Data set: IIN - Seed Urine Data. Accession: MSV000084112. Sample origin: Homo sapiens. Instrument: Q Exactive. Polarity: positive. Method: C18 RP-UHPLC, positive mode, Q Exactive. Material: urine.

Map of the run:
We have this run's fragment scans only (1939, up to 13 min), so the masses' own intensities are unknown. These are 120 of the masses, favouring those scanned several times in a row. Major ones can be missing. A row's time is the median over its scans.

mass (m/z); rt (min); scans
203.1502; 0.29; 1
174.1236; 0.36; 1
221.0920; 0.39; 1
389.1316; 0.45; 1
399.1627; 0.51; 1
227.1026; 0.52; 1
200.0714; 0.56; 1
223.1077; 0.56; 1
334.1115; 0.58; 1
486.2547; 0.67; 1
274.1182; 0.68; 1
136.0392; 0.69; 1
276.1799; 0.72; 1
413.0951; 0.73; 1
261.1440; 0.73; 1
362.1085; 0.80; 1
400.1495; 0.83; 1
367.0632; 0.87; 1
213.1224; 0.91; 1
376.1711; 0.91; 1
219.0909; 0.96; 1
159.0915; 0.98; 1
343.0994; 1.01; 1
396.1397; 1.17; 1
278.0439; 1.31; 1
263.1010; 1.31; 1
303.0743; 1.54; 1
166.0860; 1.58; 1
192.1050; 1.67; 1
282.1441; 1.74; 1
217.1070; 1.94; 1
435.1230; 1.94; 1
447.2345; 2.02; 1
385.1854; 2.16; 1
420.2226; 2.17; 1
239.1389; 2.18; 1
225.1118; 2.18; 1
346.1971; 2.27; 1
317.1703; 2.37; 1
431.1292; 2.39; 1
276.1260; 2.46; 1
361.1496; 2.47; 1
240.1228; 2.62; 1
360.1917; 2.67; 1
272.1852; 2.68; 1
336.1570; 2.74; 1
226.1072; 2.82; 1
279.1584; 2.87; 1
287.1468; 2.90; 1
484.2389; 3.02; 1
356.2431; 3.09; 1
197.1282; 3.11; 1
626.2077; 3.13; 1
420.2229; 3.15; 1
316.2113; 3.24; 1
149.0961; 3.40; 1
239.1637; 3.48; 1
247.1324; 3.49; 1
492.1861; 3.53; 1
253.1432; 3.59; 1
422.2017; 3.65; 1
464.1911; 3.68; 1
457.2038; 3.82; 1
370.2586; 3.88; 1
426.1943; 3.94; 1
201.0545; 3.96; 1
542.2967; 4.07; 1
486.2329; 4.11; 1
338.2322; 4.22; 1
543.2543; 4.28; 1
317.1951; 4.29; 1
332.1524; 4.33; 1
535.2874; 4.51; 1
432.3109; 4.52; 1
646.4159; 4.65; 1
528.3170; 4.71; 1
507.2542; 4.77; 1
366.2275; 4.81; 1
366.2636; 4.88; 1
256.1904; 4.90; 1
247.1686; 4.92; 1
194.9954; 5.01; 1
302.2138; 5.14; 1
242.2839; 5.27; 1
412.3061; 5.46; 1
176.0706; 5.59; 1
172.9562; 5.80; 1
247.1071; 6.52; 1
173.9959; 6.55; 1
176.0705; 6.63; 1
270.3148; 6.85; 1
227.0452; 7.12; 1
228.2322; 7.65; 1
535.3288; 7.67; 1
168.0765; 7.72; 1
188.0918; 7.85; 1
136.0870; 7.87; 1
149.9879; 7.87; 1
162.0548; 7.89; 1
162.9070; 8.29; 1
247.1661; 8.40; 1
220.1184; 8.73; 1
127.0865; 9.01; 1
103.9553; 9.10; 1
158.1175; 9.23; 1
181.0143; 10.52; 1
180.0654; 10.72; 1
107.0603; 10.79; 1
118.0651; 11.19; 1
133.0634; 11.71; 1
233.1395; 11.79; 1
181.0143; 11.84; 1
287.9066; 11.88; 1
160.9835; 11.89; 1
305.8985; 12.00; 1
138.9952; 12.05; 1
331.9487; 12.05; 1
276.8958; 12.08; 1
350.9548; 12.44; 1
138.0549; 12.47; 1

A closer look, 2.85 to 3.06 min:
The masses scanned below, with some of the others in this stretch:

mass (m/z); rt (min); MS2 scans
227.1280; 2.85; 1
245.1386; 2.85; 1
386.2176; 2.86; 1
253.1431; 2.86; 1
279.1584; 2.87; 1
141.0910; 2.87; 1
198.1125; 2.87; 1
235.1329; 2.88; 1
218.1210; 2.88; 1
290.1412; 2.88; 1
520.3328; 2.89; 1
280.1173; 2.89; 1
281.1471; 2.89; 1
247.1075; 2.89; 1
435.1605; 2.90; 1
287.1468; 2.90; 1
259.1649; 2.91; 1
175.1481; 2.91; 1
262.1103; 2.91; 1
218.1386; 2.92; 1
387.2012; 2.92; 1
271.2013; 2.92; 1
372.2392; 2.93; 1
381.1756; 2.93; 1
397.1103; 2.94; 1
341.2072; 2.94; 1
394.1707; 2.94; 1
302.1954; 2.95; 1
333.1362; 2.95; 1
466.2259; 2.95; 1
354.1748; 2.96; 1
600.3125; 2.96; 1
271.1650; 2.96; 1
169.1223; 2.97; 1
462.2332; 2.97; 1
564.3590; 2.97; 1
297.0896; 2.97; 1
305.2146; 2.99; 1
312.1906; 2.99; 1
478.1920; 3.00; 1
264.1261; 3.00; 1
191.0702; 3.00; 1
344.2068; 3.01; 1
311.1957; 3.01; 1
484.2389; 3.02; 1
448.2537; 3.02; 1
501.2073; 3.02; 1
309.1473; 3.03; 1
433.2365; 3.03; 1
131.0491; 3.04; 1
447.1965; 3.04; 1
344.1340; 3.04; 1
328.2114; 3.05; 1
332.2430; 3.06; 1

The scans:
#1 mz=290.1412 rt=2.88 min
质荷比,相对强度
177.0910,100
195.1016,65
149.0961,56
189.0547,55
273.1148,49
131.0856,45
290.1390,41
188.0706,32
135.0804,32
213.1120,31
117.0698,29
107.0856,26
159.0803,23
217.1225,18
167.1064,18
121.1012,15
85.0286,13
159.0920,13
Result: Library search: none. Ranked ion formulas (unconfirmed): C13H24NO4S+ 0.87. Losses from the precursor: NH3 to 273.1148. Low-mass fragments fit 131.0856 C10H11+, 121.1012 C9H13+, 117.0698 C9H9+, 107.0856 C8H11+, 85.0286 C4H5O2+.

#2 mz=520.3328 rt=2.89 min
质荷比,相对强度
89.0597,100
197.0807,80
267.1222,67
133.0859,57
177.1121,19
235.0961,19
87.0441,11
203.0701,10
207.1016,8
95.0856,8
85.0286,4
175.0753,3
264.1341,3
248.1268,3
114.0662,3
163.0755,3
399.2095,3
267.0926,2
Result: Tentatively undecaethylene glycol, OCCOCCOCCOCCOCCOCCOCCOCCOCCOCCOCCO (C22H46O12, [M+NH4]+). Likely class: Organooxygen compounds.
Possible structures for C22H46O12 [M+NH4]+ (probability): undecaethylene glycol, OCCOCCOCCOCCOCCOCCOCCOCCOCCOCCOCCO, p=0.60; something else, p=0.40

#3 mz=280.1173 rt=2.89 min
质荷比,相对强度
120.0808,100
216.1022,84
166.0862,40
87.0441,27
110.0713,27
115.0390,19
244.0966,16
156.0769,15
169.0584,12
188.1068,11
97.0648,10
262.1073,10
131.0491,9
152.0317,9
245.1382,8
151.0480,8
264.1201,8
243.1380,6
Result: Tentatively 5-[[(1S)-1-carboxy-2-phenylethyl]amino]-5-oxopentanoic acid, O=C(O)CCCC(=O)NC(Cc1ccccc1)C(=O)O (C14H17NO5, [M+H]+). Likely class: Carboxylic acids and derivatives.
Possible structures for C14H17NO5 [M+H]+ (probability): 5-[[(1S)-1-carboxy-2-phenylethyl]amino]-5-oxopentanoic acid, O=C(O)CCCC(=O)NC(Cc1ccccc1)C(=O)O, p=0.60; something else, p=0.40

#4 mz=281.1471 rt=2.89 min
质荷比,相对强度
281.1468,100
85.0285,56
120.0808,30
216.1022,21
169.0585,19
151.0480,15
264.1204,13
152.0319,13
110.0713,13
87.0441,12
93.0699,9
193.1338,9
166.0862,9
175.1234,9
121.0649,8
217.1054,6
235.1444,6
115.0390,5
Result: [M+Na]+ of C12H22N2O4; probably Gln-C7:0, CCCCCCC(=O)NC(CCC(N)=O)C(=O)O or a near isomer. Likely class: Carboxylic acids and derivatives.

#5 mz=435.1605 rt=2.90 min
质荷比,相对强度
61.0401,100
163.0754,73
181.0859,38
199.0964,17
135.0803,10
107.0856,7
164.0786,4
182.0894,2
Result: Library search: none. Ranked ion formulas (unconfirmed): C17H27N2O11+ 0.63. Top candidate: [M+H]+ of C17H26N2O11. Assuming C17H27N2O11+: assigned ions: 199.0964 C10H15O4+, 181.0859 C10H13O3+, 163.0754 C10H11O2+, 135.0803 C9H11O+, 107.0856 C8H11+.

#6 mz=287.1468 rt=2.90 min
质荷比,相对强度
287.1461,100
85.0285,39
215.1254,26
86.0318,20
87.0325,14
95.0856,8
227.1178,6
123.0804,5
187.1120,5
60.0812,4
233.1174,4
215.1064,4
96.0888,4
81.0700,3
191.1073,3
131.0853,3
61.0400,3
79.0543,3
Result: Assigned ions: 215.1254 C9H20NaO4+, 123.0804 C8H11O+, 95.0856 C7H11+, 85.0285 C4H5O2+. Ion C12H24NaO6+, likely [M+Na]+ of C12H24O6; structure open.
Possible structures for C12H24O6 [M+Na]+ (probability): 3-[2-[2-(2-propoxyethoxy)ethoxy]ethoxy]propanoic acid, CCCOCCOCCOCCOCCC(=O)O, p=0.11; 2-hexoxy-6-(hydroxymethyl)oxane-3,4,5-triol, CCCCCCOC1OC(CO)C(O)C(O)C1O, p=0.04; something else, p=0.85

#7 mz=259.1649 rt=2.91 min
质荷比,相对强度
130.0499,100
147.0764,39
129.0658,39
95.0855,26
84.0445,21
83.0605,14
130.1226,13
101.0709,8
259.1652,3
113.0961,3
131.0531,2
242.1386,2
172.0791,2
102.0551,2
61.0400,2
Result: Comes out with scan 4, and the two masses fit one molecule, C12H22N2O4, as [M+Na]+ there and [M+H]+ here. Going by this scan only: [M+H]+ of C12H22N2O4; a weak lead is 4-methylhexanoylglutamine, CCC(C)CCC(=O)NC(CCC(N)=O)C(=O)O or something close to it. Likely class: Carboxylic acids and derivatives.

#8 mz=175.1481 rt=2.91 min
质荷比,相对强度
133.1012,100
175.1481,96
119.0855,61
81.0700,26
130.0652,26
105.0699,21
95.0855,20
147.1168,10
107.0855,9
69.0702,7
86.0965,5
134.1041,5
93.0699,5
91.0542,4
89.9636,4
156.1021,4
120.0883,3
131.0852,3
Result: The ion is C13H19+. This scan alone may not settle the call.

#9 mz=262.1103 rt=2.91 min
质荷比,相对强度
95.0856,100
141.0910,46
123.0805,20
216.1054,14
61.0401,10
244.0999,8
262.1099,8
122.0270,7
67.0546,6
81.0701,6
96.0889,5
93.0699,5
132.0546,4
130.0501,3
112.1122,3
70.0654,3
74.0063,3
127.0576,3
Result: Ion C11H20NO4S+, likely [M+H]+ of C11H19NO4S; structure open. Likely class: Carboxylic acids and derivatives.

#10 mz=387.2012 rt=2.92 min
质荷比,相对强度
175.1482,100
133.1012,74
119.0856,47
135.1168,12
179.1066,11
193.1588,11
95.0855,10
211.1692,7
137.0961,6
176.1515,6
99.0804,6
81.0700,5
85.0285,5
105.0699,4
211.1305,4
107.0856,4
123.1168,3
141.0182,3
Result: The ion is C19H31O8+. Possibly formed in the source.

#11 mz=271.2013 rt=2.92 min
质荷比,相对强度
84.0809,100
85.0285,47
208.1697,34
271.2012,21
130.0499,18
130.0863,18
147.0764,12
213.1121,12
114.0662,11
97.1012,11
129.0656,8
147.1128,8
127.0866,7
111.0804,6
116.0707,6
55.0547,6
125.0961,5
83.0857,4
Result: Best ion formula, uncertain: C14H27N2O3+.

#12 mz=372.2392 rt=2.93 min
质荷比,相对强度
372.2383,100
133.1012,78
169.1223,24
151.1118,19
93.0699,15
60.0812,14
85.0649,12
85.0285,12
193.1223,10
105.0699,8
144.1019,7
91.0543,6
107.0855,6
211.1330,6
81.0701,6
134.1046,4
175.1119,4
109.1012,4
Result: Best ion formula, uncertain: C19H34NO6+. This scan alone may not settle the call.

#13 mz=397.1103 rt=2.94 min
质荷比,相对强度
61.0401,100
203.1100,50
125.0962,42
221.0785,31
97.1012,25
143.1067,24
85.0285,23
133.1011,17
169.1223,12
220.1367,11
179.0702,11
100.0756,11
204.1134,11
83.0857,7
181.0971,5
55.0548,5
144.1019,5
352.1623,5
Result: Ion C16H22NaO10+, likely [M+Na]+ of C16H22O10; structure open. This scan alone may not settle the call.

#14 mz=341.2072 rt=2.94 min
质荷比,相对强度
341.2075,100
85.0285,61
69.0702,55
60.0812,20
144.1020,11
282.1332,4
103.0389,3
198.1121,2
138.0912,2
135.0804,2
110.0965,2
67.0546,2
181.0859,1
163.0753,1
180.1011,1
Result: Best ion formula, uncertain: C17H29N2O5+. This scan alone may not settle the call.

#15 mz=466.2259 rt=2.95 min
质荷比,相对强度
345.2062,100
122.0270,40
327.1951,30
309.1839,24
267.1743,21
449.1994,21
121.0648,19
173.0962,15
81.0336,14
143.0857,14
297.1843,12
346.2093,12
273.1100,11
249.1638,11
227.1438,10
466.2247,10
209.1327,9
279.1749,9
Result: Fragments: 345.2062 C21H29O4+, 327.1951 C21H27O3+, 122.0270 C3H8NO2S+. Ion C24H36NO6S+, likely [M+H]+ of C24H35NO6S; structure open.

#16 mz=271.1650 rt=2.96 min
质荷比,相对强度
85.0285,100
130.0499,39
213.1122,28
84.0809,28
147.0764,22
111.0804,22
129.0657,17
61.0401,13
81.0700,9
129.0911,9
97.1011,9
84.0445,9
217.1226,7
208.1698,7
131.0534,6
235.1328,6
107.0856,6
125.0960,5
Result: Assigned product ions: 213.1122 C11H17O4+, 130.0499 C5H8NO3+, 85.0285 C4H5O2+, 84.0809 C5H10N+. The ion is C13H23N2O4+. Likely class: Carboxylic acids and derivatives.

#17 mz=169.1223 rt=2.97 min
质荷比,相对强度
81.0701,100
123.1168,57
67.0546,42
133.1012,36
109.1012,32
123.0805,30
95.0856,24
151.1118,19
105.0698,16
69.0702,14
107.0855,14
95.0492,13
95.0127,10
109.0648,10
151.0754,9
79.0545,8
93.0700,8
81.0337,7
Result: The ion is C10H17O2+.

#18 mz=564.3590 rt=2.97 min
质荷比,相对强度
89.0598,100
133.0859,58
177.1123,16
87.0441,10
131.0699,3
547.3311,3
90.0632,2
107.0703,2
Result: Neutral formula C24H50O13 ([M+NH4]+); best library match dodecaethylene glycol, SMILES OCCOCCOCCOCCOCCOCCOCCOCCOCCOCCOCCOCCO.

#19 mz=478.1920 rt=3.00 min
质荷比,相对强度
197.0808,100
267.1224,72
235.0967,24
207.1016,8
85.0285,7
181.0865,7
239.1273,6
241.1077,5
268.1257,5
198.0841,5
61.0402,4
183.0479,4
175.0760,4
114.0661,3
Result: Ion C20H32NO12+, likely [M+NH4]+ of C20H28O12; structure open.

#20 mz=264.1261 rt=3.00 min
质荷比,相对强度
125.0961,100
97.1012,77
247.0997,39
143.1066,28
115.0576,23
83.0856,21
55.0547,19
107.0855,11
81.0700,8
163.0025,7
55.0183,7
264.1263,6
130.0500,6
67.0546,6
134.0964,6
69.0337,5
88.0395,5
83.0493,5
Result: Peaks explained: 247.0997 C11H19O4S+, 125.0961 C8H13O+, 97.1012 C7H13+. The ion is C11H22NO4S+. Likely class: Carboxylic acids and derivatives.

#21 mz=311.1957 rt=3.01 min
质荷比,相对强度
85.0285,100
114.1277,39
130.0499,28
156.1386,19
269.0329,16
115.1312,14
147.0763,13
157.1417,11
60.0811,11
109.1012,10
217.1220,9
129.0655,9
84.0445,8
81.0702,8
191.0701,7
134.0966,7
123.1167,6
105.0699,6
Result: Assigned product ions: 156.1386 C9H18NO+, 147.0763 C5H11N2O3+, 130.0499 C5H8NO3+, 114.1277 C7H16N+, 85.0285 C4H5O2+, 60.0811 C3H10N+. Ion C16H27N2O4+, likely [M+H]+ of C16H26N2O4; structure open.

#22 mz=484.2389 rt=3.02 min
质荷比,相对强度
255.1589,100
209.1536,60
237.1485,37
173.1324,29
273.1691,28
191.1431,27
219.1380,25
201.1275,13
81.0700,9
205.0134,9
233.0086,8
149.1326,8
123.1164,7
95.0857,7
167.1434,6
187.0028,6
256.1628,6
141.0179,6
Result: Ion C20H38NO12+, likely [M+NH4]+ of C20H34O12; structure open.

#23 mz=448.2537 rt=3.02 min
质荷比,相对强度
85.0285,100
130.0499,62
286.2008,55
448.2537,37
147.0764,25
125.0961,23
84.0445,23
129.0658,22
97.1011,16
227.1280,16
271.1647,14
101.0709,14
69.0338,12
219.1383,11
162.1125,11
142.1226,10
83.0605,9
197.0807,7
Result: The ion is C21H38NO9+.

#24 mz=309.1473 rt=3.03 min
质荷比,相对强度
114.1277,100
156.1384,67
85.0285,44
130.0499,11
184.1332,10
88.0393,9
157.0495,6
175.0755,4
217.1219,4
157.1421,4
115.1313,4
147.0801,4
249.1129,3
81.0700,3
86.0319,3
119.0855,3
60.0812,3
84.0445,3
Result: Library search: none. Ranked ion formulas (unconfirmed): C12H25N2O5S+ 0.42. Low-mass fragments fit 156.1384 C9H18NO+, 130.0499 C5H8NO3+, 114.1277 C7H16N+, 88.0393 C3H6NO2+, 85.0285 C4H5O2+.

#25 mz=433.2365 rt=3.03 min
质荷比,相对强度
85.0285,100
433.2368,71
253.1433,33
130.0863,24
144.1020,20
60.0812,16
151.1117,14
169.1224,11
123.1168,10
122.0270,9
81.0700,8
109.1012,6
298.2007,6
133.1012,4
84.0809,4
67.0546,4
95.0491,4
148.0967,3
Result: Assigned product ions: 253.1433 C14H21O4+, 151.1117 C10H15O+, 144.1020 C7H14NO2+, 130.0863 C6H12NO2+, 85.0285 C4H5O2+, 60.0812 C3H10N+. Ion C20H37N2O6S+, likely [M+H]+ of C20H36N2O6S; structure open.
Possible structures for C20H36N2O6S [M+H]+ (probability): CCCCCC=CC(CC(=O)OC(CC(=O)[O-])C[N+](C)(C)C)SCC(N)C(=O)O (in silico), p=0.14; CCCCCC=CC(CC(=O)OC(CCC(=O)[O-])[N+](C)(C)C)SCC(N)C(=O)O (in silico), p=0.03; something else, p=0.83

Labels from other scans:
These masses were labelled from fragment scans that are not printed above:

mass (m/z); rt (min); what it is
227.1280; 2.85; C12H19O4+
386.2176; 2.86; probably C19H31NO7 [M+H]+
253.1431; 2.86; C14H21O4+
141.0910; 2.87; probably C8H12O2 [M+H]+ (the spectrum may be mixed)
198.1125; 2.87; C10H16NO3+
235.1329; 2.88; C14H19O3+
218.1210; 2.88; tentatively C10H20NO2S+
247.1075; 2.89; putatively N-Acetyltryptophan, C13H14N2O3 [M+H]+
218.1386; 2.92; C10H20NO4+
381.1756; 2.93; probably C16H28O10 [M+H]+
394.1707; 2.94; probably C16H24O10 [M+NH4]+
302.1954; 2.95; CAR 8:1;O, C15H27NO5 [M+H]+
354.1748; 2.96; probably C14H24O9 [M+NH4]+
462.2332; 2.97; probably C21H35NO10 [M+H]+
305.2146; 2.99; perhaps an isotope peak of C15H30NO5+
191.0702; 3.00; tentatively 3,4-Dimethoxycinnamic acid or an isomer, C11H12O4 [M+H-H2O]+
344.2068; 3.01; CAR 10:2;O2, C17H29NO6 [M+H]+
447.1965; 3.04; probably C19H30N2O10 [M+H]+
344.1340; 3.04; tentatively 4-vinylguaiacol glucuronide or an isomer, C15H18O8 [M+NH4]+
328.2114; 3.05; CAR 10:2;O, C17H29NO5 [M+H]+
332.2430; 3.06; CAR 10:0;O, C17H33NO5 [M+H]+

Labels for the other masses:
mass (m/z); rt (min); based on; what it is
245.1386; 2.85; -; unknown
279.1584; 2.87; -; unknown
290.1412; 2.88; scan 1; unknown
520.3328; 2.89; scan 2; tentatively undecaethylene glycol, C22H46O12 [M+NH4]+, usually a lab contaminant
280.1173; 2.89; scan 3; tentatively 5-[[(1S)-1-carboxy-2-phenylethyl]amino]-5-oxopentanoic acid, C14H17NO5 [M+H]+
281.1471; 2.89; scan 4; likely Gln-C7:0 or an isomer, C12H22N2O4 [M+Na]+
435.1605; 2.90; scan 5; unknown
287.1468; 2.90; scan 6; probably C12H24O6 [M+Na]+
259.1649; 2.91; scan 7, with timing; tentatively 4-methylhexanoylglutamine or an isomer, C12H22N2O4 [M+H]+, though it may just be [M+H]+ of the molecule that gives 281.1471 (likely Gln-C7:0 or an isomer)
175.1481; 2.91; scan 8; probably C13H19+
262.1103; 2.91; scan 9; probably C11H19NO4S [M+H]+
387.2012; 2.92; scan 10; C19H31O8+
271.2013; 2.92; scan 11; tentatively C14H27N2O3+
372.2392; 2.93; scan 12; tentatively C19H34NO6+
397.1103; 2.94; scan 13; probably C16H22O10 [M+Na]+
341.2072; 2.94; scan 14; tentatively C17H29N2O5+
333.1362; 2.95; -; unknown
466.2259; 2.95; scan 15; probably C24H35NO6S [M+H]+
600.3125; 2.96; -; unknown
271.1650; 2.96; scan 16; C13H23N2O4+
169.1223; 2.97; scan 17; C10H17O2+
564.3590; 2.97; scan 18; putatively dodecaethylene glycol, C24H50O13 [M+NH4]+, usually a lab contaminant
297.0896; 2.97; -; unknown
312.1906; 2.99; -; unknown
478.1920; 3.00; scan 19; probably C20H28O12 [M+NH4]+
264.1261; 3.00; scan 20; C11H22NO4S+
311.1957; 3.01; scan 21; probably C16H26N2O4 [M+H]+
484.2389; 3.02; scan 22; probably C20H34O12 [M+NH4]+
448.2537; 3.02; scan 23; C21H38NO9+
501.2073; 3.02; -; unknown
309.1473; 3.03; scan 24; unknown
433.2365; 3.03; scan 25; probably C20H36N2O6S [M+H]+
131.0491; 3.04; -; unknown